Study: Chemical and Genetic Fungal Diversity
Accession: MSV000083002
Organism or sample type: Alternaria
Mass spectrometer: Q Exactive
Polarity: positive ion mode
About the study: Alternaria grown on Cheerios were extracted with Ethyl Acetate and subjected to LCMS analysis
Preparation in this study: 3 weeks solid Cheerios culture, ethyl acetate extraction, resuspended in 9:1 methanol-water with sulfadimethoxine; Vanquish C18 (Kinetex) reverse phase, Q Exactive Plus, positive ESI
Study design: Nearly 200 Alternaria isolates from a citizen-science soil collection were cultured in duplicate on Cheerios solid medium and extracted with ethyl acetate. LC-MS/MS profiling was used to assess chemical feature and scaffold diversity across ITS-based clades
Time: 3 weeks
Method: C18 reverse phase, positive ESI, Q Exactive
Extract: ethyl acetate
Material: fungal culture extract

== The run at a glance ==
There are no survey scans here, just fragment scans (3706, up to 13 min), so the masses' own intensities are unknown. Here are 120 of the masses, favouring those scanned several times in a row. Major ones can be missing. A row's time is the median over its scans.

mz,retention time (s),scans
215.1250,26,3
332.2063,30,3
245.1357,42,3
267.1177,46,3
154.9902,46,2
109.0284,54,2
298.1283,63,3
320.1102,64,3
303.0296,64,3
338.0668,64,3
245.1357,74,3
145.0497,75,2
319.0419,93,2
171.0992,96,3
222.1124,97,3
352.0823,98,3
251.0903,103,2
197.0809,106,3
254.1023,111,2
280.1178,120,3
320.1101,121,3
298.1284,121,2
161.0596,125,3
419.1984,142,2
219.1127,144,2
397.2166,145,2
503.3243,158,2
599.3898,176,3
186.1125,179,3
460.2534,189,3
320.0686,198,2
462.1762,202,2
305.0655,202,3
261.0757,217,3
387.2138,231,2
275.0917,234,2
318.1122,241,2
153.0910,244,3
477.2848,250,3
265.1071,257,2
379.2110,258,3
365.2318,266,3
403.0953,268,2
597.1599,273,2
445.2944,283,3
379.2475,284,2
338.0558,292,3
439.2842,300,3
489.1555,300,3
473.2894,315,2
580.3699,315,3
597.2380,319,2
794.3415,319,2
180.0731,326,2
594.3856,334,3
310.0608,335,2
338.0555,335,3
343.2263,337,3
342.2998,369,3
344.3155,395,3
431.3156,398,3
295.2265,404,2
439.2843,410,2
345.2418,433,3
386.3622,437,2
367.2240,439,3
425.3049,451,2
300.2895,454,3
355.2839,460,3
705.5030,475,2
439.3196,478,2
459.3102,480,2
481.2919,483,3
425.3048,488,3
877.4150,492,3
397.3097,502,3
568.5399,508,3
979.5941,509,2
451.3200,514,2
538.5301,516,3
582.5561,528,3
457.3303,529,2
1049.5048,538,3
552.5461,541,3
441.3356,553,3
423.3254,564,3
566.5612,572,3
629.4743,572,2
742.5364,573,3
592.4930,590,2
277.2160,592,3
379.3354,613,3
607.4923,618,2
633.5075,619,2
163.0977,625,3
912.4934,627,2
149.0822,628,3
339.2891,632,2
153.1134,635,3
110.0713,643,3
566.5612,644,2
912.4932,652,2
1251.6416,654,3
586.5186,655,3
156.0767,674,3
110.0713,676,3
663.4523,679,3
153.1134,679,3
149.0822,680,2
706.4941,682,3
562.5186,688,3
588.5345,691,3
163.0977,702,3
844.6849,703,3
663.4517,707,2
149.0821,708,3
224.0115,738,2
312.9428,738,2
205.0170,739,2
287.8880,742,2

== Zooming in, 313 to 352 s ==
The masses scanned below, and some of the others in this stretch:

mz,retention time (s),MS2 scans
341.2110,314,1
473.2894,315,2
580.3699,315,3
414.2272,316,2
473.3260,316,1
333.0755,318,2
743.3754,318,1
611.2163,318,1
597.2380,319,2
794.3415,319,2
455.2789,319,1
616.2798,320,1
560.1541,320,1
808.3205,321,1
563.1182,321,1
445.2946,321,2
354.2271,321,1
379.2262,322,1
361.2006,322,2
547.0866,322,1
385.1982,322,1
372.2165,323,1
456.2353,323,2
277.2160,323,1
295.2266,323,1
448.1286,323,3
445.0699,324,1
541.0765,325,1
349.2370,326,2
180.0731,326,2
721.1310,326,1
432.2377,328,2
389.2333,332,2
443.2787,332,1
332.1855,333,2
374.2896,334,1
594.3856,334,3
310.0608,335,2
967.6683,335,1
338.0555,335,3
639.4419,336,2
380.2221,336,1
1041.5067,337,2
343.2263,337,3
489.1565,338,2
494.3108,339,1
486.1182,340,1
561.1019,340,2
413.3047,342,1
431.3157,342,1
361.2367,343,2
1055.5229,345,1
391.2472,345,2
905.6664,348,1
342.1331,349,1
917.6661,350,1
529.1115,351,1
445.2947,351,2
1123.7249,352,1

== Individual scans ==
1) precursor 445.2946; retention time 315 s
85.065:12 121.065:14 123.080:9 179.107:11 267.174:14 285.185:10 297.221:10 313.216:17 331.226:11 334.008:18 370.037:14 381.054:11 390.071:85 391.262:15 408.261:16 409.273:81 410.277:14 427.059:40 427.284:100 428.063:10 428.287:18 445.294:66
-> C27H41O5+; most likely C27H40O5 as [M+H]+. No structure assigned. Confidence 0.80.
Fragment ions:
85.065 C5H9O+
121.065 C8H9O+
123.080 C8H11O+
179.107 C11H15O2+
267.174 C19H23O+
285.185 C19H25O2+
297.221 C21H29O+
313.216 C21H29O2+
331.226 C21H31O3+
391.262 C27H35O2+ (3 H2O lost)
409.273 C27H37O3+ (2 H2O lost)
427.284 C27H39O4+ (H2O lost)
445.294 C27H41O5+ precursor

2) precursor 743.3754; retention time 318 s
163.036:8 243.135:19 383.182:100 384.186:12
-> Tentative composition C42H56NaO10+. Confidence 0.87. Likely class: Naphthopyrans.
Fragment ions:
163.036 C7H8NaO3+
243.135 C14H20NaO2+
383.182 C21H28NaO5+

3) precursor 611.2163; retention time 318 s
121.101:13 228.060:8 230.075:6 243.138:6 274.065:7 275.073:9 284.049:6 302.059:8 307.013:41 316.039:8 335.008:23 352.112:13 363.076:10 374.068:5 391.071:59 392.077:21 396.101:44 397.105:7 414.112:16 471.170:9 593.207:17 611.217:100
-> Mass differences fit H2O to 593.207. Candidate ion formulas, none certain: C30H35N4O8S+, score 0.32.

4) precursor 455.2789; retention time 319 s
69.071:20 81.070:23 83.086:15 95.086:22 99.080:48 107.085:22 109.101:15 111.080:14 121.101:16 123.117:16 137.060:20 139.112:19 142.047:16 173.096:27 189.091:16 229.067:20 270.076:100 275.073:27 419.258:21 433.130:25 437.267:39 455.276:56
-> Tentative composition C28H39O5+. Confidence 0.63.
Fragment ions:
69.071 C5H9+
81.070 C6H9+
83.086 C6H11+
95.086 C7H11+
99.080 C6H11O+
107.085 C8H11+
109.101 C8H13+
111.080 C7H11O+
123.117 C9H15+
137.060 C8H9O2+
139.112 C9H15O+
173.096 C12H13O+
189.091 C12H13O2+
419.258 C28H35O3+ (2 H2O lost)
437.267 C28H37O4+ (H2O lost)
455.276 C28H39O5+ precursor

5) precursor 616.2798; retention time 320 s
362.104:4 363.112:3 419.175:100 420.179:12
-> Candidate ion formulas, none certain: C25H46NO16+, score 0.34.

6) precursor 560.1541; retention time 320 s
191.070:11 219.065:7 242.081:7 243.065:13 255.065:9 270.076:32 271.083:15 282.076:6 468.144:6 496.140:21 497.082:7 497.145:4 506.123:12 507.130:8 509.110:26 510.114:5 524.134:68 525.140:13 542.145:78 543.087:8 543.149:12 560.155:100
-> Tentatively COc1cc(O)c2c(c1)C1=CC3=Nc4cc(C)c(-c5cc(OC)cc(O)c5C(=O)O)cc4OC3(O)CC1(C)OC2=O or a related isomer (C30H25NO10, [M+H]+). Confidence 0.52. Likely class: Benzoxazines.
Chance of each structure for C30H25NO10 [M+H]+:
COc1cc(O)c2c(c1)C1=CC3=Nc4cc(C)c(-c5cc(OC)cc(O)c5C(=O)O)cc4OC3(O)CC1(C)OC2=O: 41%
none of these: 59%
Fragment ions:
191.070 C11H11O3+
219.065 C12H11O4+
242.081 C14H12NO3+
243.065 C14H11O4+
255.065 C15H11O4+
270.076 C15H12NO4+
271.083 C15H13NO4+•
282.076 C16H12NO4+
468.144 C28H22NO6+ (C2H4O4 lost)
496.140 C29H22NO7+ (CH2O2 + H2O lost)
506.123 C30H20NO7+ (3 H2O lost)
509.110 C29H19NO8+•
524.134 C30H22NO8+ (2 H2O lost)
542.145 C30H24NO9+ (H2O lost)
560.155 C30H26NO10+ precursor

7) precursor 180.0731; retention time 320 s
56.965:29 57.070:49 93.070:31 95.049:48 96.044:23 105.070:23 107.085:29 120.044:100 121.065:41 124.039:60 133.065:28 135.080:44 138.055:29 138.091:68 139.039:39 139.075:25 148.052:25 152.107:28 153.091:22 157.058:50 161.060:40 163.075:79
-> Fragments with one fitting formula: 107.085 C8H11+, 105.070 C8H9+, 96.044 C5H6NO+, 57.070 C4H9+.

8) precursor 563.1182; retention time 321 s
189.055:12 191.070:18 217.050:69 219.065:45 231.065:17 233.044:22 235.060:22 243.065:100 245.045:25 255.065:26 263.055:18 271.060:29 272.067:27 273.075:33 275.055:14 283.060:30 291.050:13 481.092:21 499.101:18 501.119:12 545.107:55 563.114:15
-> The ion is C29H23O12+. Confidence 0.99.
Fragment ions:
189.055 C11H9O3+
191.070 C11H11O3+
217.050 C12H9O4+
219.065 C12H11O4+
231.065 C13H11O4+
233.044 C12H9O5+
235.060 C12H11O5+
243.065 C14H11O4+
245.045 C13H9O5+
255.065 C15H11O4+
263.055 C13H11O6+
271.060 C15H11O5+
272.067 C15H12O5+•
273.075 C15H13O5+
275.055 C14H11O6+
283.060 C16H11O5+
291.050 C14H11O7+
481.092 C28H17O8+
499.101 C28H19O9+ (CH2O2 + H2O lost)
501.119 C28H21O9+ (CH2O3 lost)
545.107 C29H21O11+ (H2O lost)
563.114 C29H23O12+ precursor

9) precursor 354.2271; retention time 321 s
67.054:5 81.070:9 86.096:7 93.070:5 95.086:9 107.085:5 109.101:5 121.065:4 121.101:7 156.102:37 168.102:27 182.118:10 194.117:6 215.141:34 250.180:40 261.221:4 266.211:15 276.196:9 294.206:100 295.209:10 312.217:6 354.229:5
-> C19H32NO5+; most likely C19H31NO5 as [M+H]+. No structure assigned. Confidence 0.93.
Fragment ions:
67.054 C5H7+
81.070 C6H9+
86.096 C5H12N+
93.070 C7H9+
95.086 C7H11+
107.085 C8H11+
109.101 C8H13+
121.065 C8H9O+
156.102 C8H14NO2+
168.102 C9H14NO2+
182.118 C10H16NO2+
194.117 C11H16NO2+
250.180 C15H24NO2+
261.221 C18H29O+ (CH3NO4 lost)
266.211 C16H28NO2+ (C3H4O3 lost)
276.196 C17H26NO2+ (C2H6O3 lost)
294.206 C17H28NO3+ (C2H4O2 lost)
312.217 C17H30NO4+ (C2H2O lost)
354.229 C19H32NO5+ precursor

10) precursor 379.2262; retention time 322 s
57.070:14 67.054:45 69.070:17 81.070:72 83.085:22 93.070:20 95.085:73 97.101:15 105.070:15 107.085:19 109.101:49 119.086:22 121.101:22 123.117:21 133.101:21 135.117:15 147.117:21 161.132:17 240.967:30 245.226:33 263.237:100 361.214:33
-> Tentative composition C25H31O3+. This scan alone may not settle the call. Confidence 0.84.
Chance of each structure for C25H32O4 [M+H-H2O]+:
Melengestrol acetate, C=C1CC2C3C=C(C)C4=CC(=O)CCC4(C)C3CCC2(C)C1(OC(C)=O)C(C)=O: 19%
none of these: 81%
Fragment ions:
57.070 C4H9+
67.054 C5H7+
69.070 C5H9+
81.070 C6H9+
83.085 C6H11+
93.070 C7H9+
95.085 C7H11+
97.101 C7H13+
105.070 C8H9+
107.085 C8H11+
109.101 C8H13+
119.086 C9H11+
123.117 C9H15+
133.101 C10H13+
135.117 C10H15+
147.117 C11H15+
161.132 C12H17+

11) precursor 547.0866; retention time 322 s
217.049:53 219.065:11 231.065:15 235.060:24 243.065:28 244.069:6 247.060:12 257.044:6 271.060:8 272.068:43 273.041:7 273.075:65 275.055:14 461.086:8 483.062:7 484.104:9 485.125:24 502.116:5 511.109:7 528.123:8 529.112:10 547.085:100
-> The ion is C28H19O12+. Confidence 0.93.
Fragment ions:
217.049 C12H9O4+
219.065 C12H11O4+
231.065 C13H11O4+
235.060 C12H11O5+
243.065 C14H11O4+
247.060 C13H11O5+
257.044 C14H9O5+
271.060 C15H11O5+
272.068 C15H12O5+•
275.055 C14H11O6+
461.086 C25H17O9+ (C3H2O3 lost)
547.085 C28H19O12+ precursor

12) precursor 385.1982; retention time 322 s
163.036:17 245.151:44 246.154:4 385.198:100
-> C21H30NaO5+; most likely C21H30O5 as [M+Na]+. No structure assigned. Confidence 0.72.
Chance of each structure for C21H30O5 [M+Na]+:
Talarolutin A, CC1CC(=O)C2=C(O1)OC1(C)CCC3C(C)(C)C(O)CC(=O)C3(C)C1C2: 6%
CC1CC(=O)C2=C(O1)OC1(C)CCC3(O)C(C)(C)CCC(=O)C3(C)C1C2: 4%
none of these: 90%
Fragment ions:
163.036 C7H8NaO3+
245.151 C14H22NaO2+
385.198 C21H30NaO5+ precursor

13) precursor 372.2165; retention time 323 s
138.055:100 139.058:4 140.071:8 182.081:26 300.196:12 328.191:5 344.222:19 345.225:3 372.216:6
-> The ion is C22H30NO4+. Confidence 0.95.
Fragment ions:
138.055 C7H8NO2+
140.071 C7H10NO2+
182.081 C9H12NO3+
300.196 C19H26NO2+ (C3H4O2 lost)
328.191 C20H26NO3+ (C2H4O lost)
344.222 C21H30NO3+ (CO lost)
372.216 C22H30NO4+ precursor

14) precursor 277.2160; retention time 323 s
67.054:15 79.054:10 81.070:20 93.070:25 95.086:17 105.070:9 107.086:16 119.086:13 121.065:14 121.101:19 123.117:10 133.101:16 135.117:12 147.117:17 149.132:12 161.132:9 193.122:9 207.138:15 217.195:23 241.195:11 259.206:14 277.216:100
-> Precursor ion composition C18H29O2+; no structure assigned.
Fragment ions:
67.054 C5H7+
79.054 C6H7+
81.070 C6H9+
93.070 C7H9+
95.086 C7H11+
105.070 C8H9+
107.086 C8H11+
119.086 C9H11+
121.065 C8H9O+
123.117 C9H15+
133.101 C10H13+
135.117 C10H15+
147.117 C11H15+
149.132 C11H17+
161.132 C12H17+
193.122 C12H17O2+ (C6H12 lost)
207.138 C13H19O2+ (C5H10 lost)
217.195 C16H25+ (C2H4O2 lost)
241.195 C18H25+ (2 H2O lost)
259.206 C18H27O+ (H2O lost)
277.216 C18H29O2+ precursor

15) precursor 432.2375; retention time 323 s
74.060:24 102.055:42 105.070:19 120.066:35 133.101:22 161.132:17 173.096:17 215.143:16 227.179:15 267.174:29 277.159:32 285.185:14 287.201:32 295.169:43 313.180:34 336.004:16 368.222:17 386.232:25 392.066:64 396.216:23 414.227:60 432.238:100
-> Tentative composition C24H34NO6+. Confidence 0.63.
Fragment ions:
74.060 C3H8NO+
102.055 C4H8NO2+
105.070 C8H9+
120.066 C4H10NO3+
133.101 C10H13+
161.132 C12H17+
173.096 C12H13O+
215.143 C15H19O+
227.179 C17H23+
267.174 C19H23O+
285.185 C19H25O2+
287.201 C19H27O2+
295.169 C20H23O2+
313.180 C20H25O3+
368.222 C23H30NO3+ (CH2O2 + H2O lost)
386.232 C23H32NO4+ (CH2O2 lost)
396.216 C24H30NO4+ (2 H2O lost)
414.227 C24H32NO5+ (H2O lost)
432.238 C24H34NO6+ precursor

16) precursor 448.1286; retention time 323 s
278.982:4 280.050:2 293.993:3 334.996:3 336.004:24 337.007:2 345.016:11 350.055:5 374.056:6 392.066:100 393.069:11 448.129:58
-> Reads as metal adduct ion. Confidence 0.50.

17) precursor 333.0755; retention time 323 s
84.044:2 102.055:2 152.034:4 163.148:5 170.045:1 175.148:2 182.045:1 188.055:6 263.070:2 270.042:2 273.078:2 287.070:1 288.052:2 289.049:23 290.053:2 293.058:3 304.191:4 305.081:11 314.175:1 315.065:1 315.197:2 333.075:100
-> C20H13O5+; most likely C20H12O5 as [M+H]+. No structure assigned. Confidence 0.76.
Fragment ions:
263.070 C17H11O3+ (C3H2O2 lost)
287.070 C19H11O3+ (CH2O2 lost)
305.081 C19H13O4+ (CO lost)
315.065 C20H11O4+ (H2O lost)
333.075 C20H13O5+ precursor

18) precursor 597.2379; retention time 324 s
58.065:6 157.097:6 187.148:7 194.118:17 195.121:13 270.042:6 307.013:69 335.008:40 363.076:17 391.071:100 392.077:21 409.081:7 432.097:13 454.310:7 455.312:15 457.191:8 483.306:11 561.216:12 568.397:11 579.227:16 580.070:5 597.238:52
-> Mass differences fit H2O to 579.227, 2 H2O to 561.216. Fragments with one fitting formula: 157.097 C7H13N2O2+, 58.065 C3H8N+.

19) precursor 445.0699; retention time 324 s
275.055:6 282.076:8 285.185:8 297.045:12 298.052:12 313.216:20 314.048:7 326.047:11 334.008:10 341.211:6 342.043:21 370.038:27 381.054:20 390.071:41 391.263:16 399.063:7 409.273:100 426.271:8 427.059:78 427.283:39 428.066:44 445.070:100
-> Tentative composition C20H17N2O8S+.

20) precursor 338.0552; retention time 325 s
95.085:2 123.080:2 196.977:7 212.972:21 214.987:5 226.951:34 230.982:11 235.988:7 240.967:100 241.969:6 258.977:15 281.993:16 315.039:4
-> Reads as inorganic or metal-containing ion. Confidence 0.80.

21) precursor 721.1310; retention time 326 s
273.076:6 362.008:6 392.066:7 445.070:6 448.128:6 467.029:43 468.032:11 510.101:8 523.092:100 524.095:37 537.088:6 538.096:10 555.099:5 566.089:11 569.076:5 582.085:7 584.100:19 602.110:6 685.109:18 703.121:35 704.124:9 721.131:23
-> Mass differences fit H2O to 703.121, 2 H2O to 685.109. Candidate ion formulas, none certain: C25H29N4O21+, score 0.18.

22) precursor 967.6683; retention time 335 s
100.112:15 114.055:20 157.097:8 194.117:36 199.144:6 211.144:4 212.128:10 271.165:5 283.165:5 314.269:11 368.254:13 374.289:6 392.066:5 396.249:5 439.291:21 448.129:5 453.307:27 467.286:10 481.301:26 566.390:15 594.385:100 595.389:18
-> Fragments with one fitting formula: 157.097 C7H13N2O2+, 114.055 C5H8NO2+, 100.112 C6H14N+.

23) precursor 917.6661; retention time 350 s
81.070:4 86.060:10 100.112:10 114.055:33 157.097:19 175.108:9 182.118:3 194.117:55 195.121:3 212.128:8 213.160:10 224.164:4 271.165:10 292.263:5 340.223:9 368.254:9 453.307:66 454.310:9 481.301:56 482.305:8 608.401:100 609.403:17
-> Fragments with one fitting formula: 157.097 C7H13N2O2+, 114.055 C5H8NO2+, 100.112 C6H14N+, 86.060 C4H8NO+.

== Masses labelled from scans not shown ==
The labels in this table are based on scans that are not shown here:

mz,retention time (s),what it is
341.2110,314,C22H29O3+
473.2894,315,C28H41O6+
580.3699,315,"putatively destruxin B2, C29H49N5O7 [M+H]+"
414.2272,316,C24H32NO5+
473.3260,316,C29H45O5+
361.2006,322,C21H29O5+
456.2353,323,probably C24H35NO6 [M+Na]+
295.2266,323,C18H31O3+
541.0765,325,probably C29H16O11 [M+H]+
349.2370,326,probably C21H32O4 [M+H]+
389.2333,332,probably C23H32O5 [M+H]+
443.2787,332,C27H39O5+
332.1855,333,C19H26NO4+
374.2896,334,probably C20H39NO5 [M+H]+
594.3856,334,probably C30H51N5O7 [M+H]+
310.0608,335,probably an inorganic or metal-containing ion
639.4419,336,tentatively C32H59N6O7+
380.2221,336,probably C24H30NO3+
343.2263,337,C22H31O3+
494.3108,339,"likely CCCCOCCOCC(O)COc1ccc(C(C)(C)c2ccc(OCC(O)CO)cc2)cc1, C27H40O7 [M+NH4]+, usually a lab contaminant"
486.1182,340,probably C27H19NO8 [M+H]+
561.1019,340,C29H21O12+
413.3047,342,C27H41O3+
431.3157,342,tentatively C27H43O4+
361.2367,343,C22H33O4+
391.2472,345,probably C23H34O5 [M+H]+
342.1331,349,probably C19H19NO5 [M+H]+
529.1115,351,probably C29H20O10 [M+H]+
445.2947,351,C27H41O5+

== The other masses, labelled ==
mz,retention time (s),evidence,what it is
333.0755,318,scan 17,probably C20H12O5 [M+H]+
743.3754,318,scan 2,tentatively C42H56NaO10+
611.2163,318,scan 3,unknown
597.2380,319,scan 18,unknown
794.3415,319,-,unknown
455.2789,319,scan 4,tentatively C28H39O5+
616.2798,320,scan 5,unknown
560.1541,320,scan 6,"tentatively COc1cc(O)c2c(c1)C1=CC3=Nc4cc(C)c(-c5cc(OC)cc(O)c5C(=O)O)cc4OC3(O)CC1(C)OC2=O or an isomer, C30H25NO10 [M+H]+"
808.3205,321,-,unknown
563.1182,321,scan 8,C29H23O12+
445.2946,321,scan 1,probably C27H40O5 [M+H]+
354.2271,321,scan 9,probably C19H31NO5 [M+H]+
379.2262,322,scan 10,tentatively C25H31O3+
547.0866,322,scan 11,C28H19O12+
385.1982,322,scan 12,probably C21H30O5 [M+Na]+
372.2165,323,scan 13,C22H30NO4+
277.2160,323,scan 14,C18H29O2+
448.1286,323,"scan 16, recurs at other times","probably a metal adduct ion (perhaps background, or a peak's tail)"
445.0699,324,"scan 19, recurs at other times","tentatively C20H17N2O8S+ (perhaps background, or a peak's tail)"
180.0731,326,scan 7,unknown
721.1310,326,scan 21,unknown
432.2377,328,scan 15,tentatively C24H34NO6+
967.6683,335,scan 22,unknown
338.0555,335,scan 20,probably an inorganic or metal-containing ion
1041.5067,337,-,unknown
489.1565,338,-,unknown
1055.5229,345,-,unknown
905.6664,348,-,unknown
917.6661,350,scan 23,unknown
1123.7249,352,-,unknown